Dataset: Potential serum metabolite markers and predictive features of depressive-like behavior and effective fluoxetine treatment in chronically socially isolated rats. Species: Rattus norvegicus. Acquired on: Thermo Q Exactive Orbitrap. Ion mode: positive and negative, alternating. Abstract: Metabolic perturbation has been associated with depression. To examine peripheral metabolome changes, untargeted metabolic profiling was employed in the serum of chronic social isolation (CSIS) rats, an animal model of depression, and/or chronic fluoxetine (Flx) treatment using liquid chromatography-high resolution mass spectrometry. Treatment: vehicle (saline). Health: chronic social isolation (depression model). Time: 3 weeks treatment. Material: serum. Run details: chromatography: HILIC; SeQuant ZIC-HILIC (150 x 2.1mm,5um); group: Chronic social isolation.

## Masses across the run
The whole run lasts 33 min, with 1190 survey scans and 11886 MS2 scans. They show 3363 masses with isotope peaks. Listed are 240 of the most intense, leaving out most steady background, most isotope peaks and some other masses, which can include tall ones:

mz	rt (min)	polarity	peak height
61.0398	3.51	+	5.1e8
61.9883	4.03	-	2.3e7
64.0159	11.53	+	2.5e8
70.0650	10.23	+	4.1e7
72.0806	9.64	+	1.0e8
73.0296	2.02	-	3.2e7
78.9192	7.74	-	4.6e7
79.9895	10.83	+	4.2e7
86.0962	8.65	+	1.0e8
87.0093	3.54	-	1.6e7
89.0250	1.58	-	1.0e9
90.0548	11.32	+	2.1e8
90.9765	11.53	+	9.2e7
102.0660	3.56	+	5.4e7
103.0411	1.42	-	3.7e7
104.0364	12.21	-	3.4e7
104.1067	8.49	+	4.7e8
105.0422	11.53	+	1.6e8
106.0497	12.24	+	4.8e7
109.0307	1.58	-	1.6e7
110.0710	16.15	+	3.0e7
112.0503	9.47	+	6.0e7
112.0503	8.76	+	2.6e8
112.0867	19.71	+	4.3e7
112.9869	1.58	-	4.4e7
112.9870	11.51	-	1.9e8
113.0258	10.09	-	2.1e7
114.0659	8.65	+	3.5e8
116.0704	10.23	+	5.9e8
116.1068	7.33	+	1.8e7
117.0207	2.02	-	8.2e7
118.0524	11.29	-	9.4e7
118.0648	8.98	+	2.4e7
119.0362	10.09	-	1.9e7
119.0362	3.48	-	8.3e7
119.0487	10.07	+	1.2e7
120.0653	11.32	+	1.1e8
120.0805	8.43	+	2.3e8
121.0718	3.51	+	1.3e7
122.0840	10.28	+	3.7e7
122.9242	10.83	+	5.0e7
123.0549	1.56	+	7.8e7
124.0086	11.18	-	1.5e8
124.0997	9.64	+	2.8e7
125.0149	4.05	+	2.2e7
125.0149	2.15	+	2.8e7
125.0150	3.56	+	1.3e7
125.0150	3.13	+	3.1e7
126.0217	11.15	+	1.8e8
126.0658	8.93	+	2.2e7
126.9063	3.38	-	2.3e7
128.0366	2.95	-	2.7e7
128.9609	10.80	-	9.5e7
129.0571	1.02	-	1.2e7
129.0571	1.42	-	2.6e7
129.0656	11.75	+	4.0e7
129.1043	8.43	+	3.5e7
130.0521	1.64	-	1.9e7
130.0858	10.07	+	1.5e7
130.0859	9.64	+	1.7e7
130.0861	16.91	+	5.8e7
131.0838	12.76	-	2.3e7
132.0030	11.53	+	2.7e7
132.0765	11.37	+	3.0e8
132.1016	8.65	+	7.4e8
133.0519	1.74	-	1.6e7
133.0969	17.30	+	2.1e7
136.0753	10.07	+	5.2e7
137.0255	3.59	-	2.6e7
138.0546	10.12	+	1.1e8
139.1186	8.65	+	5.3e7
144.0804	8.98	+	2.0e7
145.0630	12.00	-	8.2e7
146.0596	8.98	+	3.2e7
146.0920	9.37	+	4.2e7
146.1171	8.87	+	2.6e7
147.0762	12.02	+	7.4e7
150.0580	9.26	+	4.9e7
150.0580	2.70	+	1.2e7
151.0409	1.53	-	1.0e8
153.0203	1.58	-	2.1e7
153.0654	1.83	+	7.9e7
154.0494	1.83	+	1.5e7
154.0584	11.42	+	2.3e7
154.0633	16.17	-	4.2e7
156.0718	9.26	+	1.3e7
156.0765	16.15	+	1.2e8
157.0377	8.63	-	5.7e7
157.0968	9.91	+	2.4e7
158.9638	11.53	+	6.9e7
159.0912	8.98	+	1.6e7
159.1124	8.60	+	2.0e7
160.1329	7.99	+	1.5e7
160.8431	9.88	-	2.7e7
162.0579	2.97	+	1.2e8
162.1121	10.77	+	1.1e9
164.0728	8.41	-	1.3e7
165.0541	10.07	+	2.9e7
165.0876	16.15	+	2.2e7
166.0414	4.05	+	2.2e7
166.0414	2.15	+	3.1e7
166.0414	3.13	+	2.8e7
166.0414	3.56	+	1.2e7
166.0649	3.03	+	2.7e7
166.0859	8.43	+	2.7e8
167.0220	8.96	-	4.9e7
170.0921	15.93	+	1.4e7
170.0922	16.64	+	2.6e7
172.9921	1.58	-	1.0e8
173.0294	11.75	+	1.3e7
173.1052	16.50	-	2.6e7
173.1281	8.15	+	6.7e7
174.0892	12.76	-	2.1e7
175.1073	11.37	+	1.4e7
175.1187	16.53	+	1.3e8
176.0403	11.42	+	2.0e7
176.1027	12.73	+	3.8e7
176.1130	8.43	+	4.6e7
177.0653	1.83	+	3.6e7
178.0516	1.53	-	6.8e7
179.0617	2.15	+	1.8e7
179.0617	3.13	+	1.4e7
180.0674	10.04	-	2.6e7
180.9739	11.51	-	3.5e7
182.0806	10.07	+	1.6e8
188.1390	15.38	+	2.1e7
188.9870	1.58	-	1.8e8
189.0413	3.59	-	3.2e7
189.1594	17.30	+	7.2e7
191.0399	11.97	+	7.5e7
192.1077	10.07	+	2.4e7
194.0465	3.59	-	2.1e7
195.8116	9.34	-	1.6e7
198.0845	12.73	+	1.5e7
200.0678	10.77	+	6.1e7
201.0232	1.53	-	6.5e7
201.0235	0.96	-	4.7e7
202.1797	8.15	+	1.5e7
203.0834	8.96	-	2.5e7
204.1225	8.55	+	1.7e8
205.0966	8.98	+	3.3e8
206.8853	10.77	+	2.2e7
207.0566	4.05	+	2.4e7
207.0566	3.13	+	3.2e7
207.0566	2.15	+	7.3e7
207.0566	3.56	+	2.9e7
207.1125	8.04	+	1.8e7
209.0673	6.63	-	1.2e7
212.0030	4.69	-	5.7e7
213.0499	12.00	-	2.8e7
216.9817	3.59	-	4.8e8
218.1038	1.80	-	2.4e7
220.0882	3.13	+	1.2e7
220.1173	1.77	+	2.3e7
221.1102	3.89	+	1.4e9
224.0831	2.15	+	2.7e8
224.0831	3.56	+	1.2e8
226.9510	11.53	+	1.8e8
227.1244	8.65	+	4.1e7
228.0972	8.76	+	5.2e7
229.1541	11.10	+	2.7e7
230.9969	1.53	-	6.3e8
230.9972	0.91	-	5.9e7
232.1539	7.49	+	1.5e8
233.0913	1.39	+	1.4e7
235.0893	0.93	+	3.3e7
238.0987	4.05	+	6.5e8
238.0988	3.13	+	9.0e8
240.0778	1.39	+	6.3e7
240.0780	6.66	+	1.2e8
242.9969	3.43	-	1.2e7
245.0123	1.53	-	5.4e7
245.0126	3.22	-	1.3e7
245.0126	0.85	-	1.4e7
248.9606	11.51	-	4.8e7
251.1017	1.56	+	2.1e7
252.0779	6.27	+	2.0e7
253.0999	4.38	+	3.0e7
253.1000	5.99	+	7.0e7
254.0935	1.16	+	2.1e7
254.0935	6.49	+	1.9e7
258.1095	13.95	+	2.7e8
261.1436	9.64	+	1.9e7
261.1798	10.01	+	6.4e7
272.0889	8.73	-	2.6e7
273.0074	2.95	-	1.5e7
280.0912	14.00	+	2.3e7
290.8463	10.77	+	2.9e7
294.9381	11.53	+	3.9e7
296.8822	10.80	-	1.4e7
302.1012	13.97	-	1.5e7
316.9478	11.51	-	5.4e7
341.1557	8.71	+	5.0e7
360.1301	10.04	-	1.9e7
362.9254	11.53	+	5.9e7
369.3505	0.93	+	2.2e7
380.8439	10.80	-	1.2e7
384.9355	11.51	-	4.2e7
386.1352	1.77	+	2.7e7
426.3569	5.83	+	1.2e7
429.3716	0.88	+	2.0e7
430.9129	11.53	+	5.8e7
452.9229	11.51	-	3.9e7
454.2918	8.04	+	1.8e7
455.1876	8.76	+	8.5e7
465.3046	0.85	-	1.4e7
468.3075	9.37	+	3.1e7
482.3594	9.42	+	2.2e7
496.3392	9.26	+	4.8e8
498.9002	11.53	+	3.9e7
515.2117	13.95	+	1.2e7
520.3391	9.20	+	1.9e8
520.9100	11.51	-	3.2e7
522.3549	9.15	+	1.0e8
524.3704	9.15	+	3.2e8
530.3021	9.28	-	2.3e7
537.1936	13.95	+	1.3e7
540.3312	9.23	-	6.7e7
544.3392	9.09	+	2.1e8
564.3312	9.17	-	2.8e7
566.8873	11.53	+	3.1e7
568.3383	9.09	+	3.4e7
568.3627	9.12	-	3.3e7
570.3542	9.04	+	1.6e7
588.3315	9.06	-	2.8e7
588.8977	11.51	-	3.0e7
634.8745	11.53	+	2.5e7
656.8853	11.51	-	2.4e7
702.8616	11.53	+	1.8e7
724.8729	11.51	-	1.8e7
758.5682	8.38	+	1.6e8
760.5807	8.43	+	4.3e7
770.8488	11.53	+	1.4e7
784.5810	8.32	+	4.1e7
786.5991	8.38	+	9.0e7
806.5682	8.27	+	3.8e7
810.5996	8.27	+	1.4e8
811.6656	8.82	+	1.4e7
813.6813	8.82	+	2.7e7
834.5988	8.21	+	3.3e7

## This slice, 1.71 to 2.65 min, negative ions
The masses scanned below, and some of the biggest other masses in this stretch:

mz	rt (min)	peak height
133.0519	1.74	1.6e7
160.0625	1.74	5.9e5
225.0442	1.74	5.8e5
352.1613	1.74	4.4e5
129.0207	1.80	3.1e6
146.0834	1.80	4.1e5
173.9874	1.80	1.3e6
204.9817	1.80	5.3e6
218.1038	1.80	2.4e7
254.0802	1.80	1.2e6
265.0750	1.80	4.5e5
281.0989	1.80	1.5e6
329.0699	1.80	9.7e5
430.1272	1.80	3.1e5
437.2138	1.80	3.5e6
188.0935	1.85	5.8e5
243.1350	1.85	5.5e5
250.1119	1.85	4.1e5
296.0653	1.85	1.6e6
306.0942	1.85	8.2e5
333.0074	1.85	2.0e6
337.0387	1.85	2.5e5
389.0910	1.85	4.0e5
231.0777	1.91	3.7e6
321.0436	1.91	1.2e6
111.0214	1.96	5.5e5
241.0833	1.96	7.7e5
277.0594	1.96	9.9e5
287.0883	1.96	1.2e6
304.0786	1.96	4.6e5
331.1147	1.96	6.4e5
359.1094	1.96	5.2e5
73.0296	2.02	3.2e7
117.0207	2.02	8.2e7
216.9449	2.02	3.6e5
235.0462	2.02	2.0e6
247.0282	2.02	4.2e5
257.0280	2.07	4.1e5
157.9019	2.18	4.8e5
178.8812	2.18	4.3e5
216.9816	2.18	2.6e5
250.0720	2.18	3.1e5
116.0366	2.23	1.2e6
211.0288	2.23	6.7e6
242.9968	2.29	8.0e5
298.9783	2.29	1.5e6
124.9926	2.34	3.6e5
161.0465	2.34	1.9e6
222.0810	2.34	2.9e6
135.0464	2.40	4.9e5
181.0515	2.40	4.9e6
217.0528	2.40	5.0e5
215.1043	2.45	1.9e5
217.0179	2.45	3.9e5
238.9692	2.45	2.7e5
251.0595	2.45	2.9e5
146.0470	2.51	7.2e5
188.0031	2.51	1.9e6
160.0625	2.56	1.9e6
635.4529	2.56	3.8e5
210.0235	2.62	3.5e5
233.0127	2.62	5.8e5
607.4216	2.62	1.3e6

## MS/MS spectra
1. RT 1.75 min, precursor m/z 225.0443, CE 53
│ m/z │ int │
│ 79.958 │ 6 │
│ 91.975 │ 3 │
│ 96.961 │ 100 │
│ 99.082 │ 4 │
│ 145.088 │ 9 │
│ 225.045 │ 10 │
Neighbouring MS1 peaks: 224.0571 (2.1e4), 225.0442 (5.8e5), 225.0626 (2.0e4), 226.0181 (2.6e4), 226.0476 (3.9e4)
Reads as inorganic or metal-containing ion. Confidence 0.80.

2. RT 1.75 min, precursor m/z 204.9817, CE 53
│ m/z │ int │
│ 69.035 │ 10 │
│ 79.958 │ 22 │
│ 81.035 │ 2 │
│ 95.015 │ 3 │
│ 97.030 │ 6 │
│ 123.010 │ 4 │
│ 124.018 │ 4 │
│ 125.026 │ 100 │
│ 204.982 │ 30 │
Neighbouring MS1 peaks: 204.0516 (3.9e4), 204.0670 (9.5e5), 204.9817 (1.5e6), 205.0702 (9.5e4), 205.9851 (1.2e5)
Likely formula C6H6O6S ([M-H]-, ion C6H5O6S-). Confidence 0.97. Likely class: Organic sulfuric acids and derivatives.
Fragment ions:
- 69.035: C4H5O-
- 97.030: C5H5O2-
- 125.026: C6H5O3- (loss of SO3)
- 204.982: precursor
Structure candidates for C6H6O6S [M-H]-, most likely first:
- Pyrogallol-2-O-sulfate, O=S(=O)(O)Oc1c(O)cccc1O: 6%
- 4-hydroxycatechol sulfate, O=S(=O)(O)Oc1cc(O)ccc1O: 6%
- Pyrogallol-1-O-sulphate, O=S(=O)(O)Oc1cccc(O)c1O: 4%
- (3,4-dihydroxyphenyl) hydrogen sulfate, O=S(=O)(O)Oc1ccc(O)c(O)c1 (in silico): 4%
- none of these: 80%

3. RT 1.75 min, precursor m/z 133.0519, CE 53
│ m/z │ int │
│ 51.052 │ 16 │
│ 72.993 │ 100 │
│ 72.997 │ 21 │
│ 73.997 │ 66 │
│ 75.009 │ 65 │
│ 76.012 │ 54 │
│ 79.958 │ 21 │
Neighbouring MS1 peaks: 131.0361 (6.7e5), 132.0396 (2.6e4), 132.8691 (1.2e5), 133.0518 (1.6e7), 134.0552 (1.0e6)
No confident formula. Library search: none.

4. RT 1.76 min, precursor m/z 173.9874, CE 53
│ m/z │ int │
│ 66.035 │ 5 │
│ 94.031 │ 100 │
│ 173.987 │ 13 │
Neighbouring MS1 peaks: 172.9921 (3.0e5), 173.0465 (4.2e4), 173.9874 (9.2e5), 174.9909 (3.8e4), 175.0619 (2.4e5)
Likely formula C5H5NO4S ([M-H]-, ion C5H4NO4S-). Confidence 0.88.
Fragment ions:
- 66.035: C4H4N-
- 94.031: C5H4NO- (loss of SO3)
- 173.987: precursor
Structure candidates for C5H5NO4S [M-H]-, most likely first:
- furan-2-ylmethylidenesulfamic acid, O=S(=O)(O)N=Cc1ccco1: 7%
- 2-oxopyridine-1-sulfonic acid, O=c1ccccn1S(=O)(=O)O: 5%
- none of these: 88%

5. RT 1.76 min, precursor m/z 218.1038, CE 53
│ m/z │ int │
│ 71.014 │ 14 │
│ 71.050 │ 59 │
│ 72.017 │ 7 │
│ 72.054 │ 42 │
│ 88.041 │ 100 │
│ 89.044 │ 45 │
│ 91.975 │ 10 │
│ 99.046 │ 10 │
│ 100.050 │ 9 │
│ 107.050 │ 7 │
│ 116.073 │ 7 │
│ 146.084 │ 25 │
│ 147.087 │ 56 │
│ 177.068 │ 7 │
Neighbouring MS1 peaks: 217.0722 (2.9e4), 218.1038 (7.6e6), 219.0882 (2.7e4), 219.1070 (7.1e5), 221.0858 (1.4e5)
[M-H]- of C9H17NO5, probably pantothenic acid, CC(C)(CO)C(O)C(=O)NCCC(=O)O. Confidence 0.72.
Fragment ions:
- 71.014: C3H3O2-
- 71.050: C4H7O-
- 88.041: C3H6NO2-
- 99.046: C5H7O2-
- 107.050: C7H7O-
- 116.073: C5H10NO2-
- 146.084: C6H12NO3- (loss of C3H4O2)
Structure candidates for C9H17NO5 [M-H]-, most likely first:
- pantothenic acid, CC(C)(CO)C(O)C(=O)NCCC(=O)O: 72%
- CC(C)(CO)C(O)C(=O)OCCC(N)=O: 6%
- 3-[(2,5-dihydroxy-4-methylpentanoyl)amino]propanoic acid, CC(CO)CC(O)C(=O)NCCC(=O)O: 3%
- none of these: 19%

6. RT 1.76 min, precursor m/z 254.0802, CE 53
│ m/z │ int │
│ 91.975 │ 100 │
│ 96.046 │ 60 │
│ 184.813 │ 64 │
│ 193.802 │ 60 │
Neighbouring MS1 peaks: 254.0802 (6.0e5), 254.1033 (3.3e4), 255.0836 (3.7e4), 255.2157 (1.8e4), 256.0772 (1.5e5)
Appears at about the same time as scan 5, and together they fit one molecule, C9H17NO5, as [M-H]- there and [M+Cl]- here. [M+Cl]- of C9H17NO5, probably pantothenic acid, CC(C)(CO)C(O)C(=O)NCCC(=O)O. Confidence 0.89. Likely class: Organooxygen compounds. A better scan would help confirm this.
Fragment ions:
- 96.046: C5H6NO-
Structure candidates for C9H17NO5 [M+Cl]-, most likely first:
- pantothenic acid, CC(C)(CO)C(O)C(=O)NCCC(=O)O: 89%
- none of these: 11%

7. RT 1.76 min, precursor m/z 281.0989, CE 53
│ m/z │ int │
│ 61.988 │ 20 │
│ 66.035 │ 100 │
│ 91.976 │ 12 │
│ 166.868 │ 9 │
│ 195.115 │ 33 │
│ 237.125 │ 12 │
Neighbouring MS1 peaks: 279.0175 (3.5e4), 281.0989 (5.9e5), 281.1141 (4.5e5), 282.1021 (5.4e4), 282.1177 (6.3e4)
Appears at about the same time as scan 5, and the two masses fit one molecule, C9H17NO5, as [M-H]- there and [M+NO3]- here. Going by this scan only: Candidate ion formulas, none certain: C10H21N2O3S2- 0.32. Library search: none.

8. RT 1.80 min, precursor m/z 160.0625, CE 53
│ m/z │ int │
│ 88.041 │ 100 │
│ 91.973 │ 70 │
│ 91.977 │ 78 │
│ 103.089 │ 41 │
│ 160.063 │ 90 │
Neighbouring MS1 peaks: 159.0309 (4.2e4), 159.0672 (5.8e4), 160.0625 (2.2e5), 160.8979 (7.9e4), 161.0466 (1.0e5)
Ion formula probably C7H6N5-. Much of the strong signal is not assigned to this ion.

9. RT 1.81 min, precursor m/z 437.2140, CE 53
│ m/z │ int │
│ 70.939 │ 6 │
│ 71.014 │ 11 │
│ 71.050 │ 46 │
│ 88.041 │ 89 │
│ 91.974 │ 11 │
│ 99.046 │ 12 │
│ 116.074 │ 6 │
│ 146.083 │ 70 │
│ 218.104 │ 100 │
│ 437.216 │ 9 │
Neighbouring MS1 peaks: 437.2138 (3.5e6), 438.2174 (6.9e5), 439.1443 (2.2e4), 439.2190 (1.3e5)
Appears at about the same time as scan 5, and together they fit one molecule, C9H17NO5, as [M-H]- there and [2M-H]- here. That would make the ion C18H33N2O10-.
Fragment ions:
- 71.014: C3H3O2-
- 71.050: C4H7O-
- 88.041: C3H6NO2-
- 99.046: C5H7O2-
- 146.083: C6H12NO3-
- 218.104: C9H16NO5-
- 437.216: precursor

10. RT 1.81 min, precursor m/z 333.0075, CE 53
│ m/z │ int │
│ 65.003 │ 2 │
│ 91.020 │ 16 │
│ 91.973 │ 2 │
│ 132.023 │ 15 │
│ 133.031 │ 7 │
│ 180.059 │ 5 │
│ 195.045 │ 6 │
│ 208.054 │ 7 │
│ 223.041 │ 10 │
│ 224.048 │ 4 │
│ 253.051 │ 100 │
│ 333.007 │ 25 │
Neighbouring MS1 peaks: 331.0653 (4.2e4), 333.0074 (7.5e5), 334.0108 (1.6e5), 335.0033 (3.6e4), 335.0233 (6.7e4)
Likely formula C15H10O7S ([M-H]-, ion C15H9O7S-). Confidence 0.99.
Fragment ions:
- 195.045: C13H7O2-
- 253.051: C15H9O4- (loss of SO3)
- 333.007: precursor
Structure candidates for C15H10O7S [M-H]-, most likely first:
- [3-(4-hydroxyphenyl)-4-oxochromen-7-yl] hydrogen sulfate, O=c1c(-c2ccc(O)cc2)coc2cc(OS(=O)(=O)O)ccc12: 5%
- Daidzein 4'-sulfate, O=c1c(-c2ccc(OS(=O)(=O)O)cc2)coc2cc(O)ccc12: 5%
- none of these: 90%

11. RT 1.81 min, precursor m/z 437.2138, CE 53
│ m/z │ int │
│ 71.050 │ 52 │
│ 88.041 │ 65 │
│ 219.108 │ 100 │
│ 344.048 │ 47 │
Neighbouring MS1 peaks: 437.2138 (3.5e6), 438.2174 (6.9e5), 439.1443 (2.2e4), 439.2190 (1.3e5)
Appears at about the same time as scan 5, and the two masses fit one molecule, C9H17NO5, as [M-H]- there and [2M-H]- here. So this ion is probably C18H33N2O10-.

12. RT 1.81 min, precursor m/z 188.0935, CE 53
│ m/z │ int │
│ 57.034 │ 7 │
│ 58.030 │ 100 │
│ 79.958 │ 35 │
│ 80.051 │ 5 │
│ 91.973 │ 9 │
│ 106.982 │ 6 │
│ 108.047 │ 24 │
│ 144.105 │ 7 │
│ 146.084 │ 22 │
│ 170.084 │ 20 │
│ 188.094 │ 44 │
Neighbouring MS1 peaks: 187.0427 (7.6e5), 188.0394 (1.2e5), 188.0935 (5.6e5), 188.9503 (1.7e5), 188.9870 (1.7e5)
Likely formula C8H15NO4 ([M-H]-, ion C8H14NO4-). Confidence 0.90.
Fragment ions:
- 57.034: C3H5O-
- 58.030: C2H4NO-
- 80.051: C5H6N-
- 170.084: C8H12NO3- (loss of H2O)
- 188.094: precursor

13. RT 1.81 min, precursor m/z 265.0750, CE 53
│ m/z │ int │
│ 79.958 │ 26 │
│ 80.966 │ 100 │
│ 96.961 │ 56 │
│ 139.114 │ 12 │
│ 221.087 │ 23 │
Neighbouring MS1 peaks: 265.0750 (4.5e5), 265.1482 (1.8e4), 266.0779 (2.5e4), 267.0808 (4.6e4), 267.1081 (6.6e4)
Ion formula probably C10H17O6S-. Confidence 0.79.
Fragment ions:
- 80.966: HO3S-
- 96.961: HO4S-
- 139.114: C9H15O-
- 221.087: C9H17O4S- (loss of CO2)

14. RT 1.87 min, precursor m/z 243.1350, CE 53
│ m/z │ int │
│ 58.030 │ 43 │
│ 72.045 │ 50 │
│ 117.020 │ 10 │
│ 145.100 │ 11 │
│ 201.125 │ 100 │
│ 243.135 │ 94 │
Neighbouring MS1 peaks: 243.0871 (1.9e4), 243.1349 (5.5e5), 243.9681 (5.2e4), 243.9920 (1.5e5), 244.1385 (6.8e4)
Likely formula C11H20N2O4 ([M-H]-, ion C11H19N2O4-). Confidence 0.96.
Fragment ions:
- 58.030: C2H4NO-
- 72.045: C3H6NO-
- 117.020: C4H5O4-
- 145.100: C6H13N2O2- (loss of C5H6O2)
- 201.125: C9H17N2O3- (loss of C2H2O)
- 243.135: precursor

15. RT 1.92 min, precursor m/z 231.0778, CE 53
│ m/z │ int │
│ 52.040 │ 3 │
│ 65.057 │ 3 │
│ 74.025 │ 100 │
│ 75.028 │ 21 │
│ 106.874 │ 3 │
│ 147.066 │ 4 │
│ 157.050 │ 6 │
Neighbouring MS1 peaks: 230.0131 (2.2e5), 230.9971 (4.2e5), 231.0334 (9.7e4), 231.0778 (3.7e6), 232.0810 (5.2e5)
Candidate ion formulas, none certain: C12H11N2O3- 0.18. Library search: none.

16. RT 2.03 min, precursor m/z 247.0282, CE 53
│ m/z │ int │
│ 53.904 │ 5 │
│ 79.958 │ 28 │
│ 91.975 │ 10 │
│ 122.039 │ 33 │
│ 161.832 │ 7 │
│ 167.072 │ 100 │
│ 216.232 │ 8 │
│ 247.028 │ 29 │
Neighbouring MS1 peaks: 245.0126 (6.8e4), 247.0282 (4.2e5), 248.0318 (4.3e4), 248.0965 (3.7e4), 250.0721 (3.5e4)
The ion is C9H11O6S-. Confidence 0.98.
Fragment ions:
- 167.072: C9H11O3- (loss of SO3)
- 247.028: precursor

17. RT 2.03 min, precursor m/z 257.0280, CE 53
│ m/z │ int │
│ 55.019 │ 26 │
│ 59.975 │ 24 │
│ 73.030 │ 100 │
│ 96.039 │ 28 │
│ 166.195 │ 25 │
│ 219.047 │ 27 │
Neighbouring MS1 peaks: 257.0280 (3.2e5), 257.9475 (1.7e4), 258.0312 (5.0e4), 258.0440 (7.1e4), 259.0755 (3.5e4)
The ion is C8H10NaO8-. Another ion of the same compound would help confirm this. Confidence 0.91.
Fragment ions:
- 55.019: C3H3O-
- 73.030: C3H5O2-

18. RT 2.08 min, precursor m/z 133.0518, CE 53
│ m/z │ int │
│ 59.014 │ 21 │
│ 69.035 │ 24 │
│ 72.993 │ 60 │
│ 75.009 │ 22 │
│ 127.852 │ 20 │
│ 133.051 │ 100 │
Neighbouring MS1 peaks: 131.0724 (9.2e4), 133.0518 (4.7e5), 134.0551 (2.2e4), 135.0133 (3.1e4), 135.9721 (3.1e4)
Ion formula probably C6H5N4-. Much of the strong signal is not assigned to this ion.

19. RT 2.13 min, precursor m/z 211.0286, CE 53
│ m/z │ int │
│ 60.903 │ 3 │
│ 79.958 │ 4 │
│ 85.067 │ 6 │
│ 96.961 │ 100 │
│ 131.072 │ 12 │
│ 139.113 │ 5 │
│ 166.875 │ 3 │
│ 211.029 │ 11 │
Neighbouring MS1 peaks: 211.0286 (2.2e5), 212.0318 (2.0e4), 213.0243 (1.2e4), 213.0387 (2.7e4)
Reads as inorganic or metal-containing ion. Confidence 0.80.

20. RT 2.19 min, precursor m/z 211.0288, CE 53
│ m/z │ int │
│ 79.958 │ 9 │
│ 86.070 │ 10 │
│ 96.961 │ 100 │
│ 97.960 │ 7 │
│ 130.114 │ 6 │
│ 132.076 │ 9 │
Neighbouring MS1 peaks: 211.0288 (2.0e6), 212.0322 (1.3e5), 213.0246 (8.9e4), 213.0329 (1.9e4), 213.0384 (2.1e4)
Reads as inorganic or metal-containing ion. Confidence 0.80.

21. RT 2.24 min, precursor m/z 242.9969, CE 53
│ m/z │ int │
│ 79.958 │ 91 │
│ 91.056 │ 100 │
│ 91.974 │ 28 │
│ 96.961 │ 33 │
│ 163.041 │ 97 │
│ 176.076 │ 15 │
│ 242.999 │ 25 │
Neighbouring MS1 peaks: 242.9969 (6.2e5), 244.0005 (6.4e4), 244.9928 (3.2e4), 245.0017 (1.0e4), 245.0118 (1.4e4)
Likely formula C9H8O6S ([M-H]-, ion C9H7O6S-). Confidence 0.98.
Fragment ions:
- 91.056: C7H7-
- 96.961: HO4S-
- 163.041: C9H7O3- (loss of SO3)
- 242.999: precursor
Structure candidates for C9H8O6S [M-H]-, most likely first:
- 3-phenyl-2-sulfooxyprop-2-enoic acid, O=C(O)C(=Cc1ccccc1)OS(=O)(=O)O: 28%
- 2-oxo-3-phenyl-3-sulfopropanoic acid, O=C(O)C(=O)C(c1ccccc1)S(=O)(=O)O: 6%
- O=C(O)C(=O)Cc1ccc(S(=O)(=O)O)cc1 (in silico): 4%
- none of these: 62%

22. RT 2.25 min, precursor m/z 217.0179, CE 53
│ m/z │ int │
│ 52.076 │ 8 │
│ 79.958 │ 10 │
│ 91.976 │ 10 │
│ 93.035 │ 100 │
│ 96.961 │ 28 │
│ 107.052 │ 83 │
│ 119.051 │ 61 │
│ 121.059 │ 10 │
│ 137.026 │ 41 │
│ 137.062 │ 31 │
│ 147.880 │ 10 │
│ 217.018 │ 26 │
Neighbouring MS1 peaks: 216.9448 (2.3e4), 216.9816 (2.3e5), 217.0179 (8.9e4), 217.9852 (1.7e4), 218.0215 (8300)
The ion is C8H9O5S-. Confidence 0.97.
Fragment ions:
- 93.035: C6H5O-
- 96.961: HO4S-
- 107.052: C7H7O-
- 119.051: C8H7O- (loss of H2O4S)
- 137.026: C7H5O3- (loss of CH4O2S)
- 137.062: C8H9O2- (loss of SO3)
- 217.018: precursor

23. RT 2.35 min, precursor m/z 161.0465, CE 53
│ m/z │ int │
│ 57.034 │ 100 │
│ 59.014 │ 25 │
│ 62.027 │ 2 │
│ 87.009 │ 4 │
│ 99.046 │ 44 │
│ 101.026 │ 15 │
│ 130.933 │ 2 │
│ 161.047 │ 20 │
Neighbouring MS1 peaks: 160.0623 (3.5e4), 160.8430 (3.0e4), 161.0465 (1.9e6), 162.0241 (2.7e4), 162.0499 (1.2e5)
The ion is C6H9O5-. Confidence 0.91.
Fragment ions:
- 57.034: C3H5O-
- 59.014: C2H3O2-
- 87.009: C3H3O3- (loss of C3H6O2)
- 99.046: C5H7O2- (loss of CH2O3)
- 101.026: C4H5O3- (loss of C2H4O2)
- 161.047: precursor

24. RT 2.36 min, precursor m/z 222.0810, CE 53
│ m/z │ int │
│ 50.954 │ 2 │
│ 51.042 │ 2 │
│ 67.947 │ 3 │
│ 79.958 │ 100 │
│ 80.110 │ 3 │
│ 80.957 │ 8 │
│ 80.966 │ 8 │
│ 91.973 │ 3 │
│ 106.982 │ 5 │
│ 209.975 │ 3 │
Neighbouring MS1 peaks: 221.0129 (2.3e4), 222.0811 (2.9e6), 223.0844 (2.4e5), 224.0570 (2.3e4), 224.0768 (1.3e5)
Reads as inorganic or metal-containing ion. Confidence 0.80.

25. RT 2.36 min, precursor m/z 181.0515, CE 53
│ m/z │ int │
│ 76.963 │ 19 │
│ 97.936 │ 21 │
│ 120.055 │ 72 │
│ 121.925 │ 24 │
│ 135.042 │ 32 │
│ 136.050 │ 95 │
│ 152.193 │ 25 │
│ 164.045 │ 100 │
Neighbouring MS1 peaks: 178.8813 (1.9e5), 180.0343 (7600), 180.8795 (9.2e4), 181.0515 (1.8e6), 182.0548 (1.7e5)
Ion formula probably C9H9O4-. Much of the strong signal is not assigned to this ion.

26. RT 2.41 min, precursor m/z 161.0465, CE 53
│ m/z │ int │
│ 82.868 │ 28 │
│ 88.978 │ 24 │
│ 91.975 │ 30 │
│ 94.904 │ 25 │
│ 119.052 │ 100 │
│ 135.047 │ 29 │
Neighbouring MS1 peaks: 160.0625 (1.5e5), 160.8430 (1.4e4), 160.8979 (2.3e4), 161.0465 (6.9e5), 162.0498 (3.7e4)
Ion formula probably C7H5N4O-. A better scan would help confirm this. Much of the strong signal is not assigned to this ion.

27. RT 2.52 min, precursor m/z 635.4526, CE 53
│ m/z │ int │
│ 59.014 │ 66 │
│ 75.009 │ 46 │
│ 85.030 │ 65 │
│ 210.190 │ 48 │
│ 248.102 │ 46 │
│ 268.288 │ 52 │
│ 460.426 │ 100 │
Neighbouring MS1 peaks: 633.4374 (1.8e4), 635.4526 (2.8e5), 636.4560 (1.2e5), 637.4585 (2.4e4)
Ion formula probably C37H63O8-. A better scan would help confirm this.

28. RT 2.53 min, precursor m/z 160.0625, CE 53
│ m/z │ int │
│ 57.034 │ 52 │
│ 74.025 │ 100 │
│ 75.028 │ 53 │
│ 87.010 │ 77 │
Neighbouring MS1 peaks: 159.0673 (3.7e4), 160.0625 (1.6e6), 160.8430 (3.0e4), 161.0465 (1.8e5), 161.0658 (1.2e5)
Ion formula probably C7H6N5-. Much of the strong signal is not assigned to this ion.

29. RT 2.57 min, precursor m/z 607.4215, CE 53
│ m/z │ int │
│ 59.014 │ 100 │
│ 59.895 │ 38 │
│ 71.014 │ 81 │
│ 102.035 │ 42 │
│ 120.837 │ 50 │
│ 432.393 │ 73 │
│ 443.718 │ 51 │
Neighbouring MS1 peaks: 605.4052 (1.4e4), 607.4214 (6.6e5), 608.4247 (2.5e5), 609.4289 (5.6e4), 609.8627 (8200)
Ion formula probably C35H59O8-. A better scan would help confirm this.

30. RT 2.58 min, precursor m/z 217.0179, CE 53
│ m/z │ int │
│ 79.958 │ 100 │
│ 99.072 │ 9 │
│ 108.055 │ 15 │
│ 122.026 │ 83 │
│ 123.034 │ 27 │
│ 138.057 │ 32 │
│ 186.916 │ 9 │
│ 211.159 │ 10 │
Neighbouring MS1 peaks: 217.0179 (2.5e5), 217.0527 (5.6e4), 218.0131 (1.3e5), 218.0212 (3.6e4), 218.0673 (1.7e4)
Ion formula probably C8H9O5S-. A better scan would help confirm this. Much of the strong signal is not assigned to this ion.

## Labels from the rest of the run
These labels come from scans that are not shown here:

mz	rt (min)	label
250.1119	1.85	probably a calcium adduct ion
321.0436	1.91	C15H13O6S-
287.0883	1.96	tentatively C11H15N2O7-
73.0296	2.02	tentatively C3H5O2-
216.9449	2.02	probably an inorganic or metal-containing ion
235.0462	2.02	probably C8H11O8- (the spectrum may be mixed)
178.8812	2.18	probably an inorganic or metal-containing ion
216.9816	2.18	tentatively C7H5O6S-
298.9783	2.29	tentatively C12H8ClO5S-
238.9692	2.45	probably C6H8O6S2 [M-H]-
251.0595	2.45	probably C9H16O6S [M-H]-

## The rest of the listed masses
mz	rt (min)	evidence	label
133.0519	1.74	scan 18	tentatively C6H5N4- (the spectrum may be mixed)
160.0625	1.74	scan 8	tentatively C7H6N5- (the spectrum may be mixed)
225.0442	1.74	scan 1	probably an inorganic or metal-containing ion
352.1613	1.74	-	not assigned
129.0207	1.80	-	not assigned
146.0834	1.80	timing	probably an in-source fragment of the molecule that gives 218.1038 (likely pantothenic acid)
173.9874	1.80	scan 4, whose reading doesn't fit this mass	not assigned
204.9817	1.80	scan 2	probably C6H6O6S [M-H]-
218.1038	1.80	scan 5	likely pantothenic acid, C9H17NO5 [M-H]-
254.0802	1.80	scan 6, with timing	probably [M+Cl]- of the molecule that gives 218.1038 (likely pantothenic acid)
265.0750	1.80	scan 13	tentatively C10H17O6S-
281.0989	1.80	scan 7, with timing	probably [M+NO3]- of the molecule that gives 218.1038 (likely pantothenic acid)
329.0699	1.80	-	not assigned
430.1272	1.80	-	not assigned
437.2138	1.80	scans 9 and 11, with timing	probably [2M-H]- of the molecule that gives 218.1038 (likely pantothenic acid)
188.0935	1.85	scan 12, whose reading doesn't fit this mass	not assigned
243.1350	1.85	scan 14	probably C11H20N2O4 [M-H]-
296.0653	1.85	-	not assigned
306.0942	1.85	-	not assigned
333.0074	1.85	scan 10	probably C15H10O7S [M-H]-
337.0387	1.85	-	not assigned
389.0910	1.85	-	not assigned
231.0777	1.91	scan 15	not assigned
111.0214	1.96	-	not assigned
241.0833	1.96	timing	probably [M-H]- of the molecule that gives 287.0883 (tentatively C10H14N2O5)
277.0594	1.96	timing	probably [M+Cl]- of the molecule that gives 287.0883 (tentatively C10H14N2O5)
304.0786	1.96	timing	probably [M+NO3]- of the molecule that gives 287.0883 (tentatively C10H14N2O5)
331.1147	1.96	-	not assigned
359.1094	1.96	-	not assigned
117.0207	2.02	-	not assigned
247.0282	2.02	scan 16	C9H11O6S-
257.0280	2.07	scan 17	probably C8H10NaO8-
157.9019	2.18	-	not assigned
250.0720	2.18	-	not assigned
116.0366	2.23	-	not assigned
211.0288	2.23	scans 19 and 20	probably an inorganic or metal-containing ion
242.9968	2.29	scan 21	probably C9H8O6S [M-H]-
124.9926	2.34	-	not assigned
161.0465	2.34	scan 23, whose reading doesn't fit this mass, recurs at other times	not assigned (perhaps background, or a peak's tail)
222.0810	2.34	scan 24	probably an inorganic or metal-containing ion
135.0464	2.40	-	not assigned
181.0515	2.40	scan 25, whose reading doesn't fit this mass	not assigned
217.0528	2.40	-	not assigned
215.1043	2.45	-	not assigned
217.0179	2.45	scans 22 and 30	C8H9O5S-
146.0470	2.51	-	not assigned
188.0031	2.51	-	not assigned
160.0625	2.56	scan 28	tentatively C7H6N5- (the spectrum may be mixed)
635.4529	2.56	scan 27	tentatively C37H63O8-
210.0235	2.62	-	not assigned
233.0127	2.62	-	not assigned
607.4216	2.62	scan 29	tentatively C35H59O8-

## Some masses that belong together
- At 1.80 min, 5 masses probably come from one molecule, likely pantothenic acid (C9H17NO5): 218.1038 [M-H]-, 254.0802 [M+Cl]-, 281.0989 [M+NO3]-, 437.2138 [2M-H]- and 146.0834 fragment.
- At 1.96 min, 4 masses probably come from one molecule, C10H14N2O5: 287.0883 [M+HCOO]-, 241.0833 [M-H]-, 277.0594 [M+Cl]- and 304.0786 [M+NO3]-.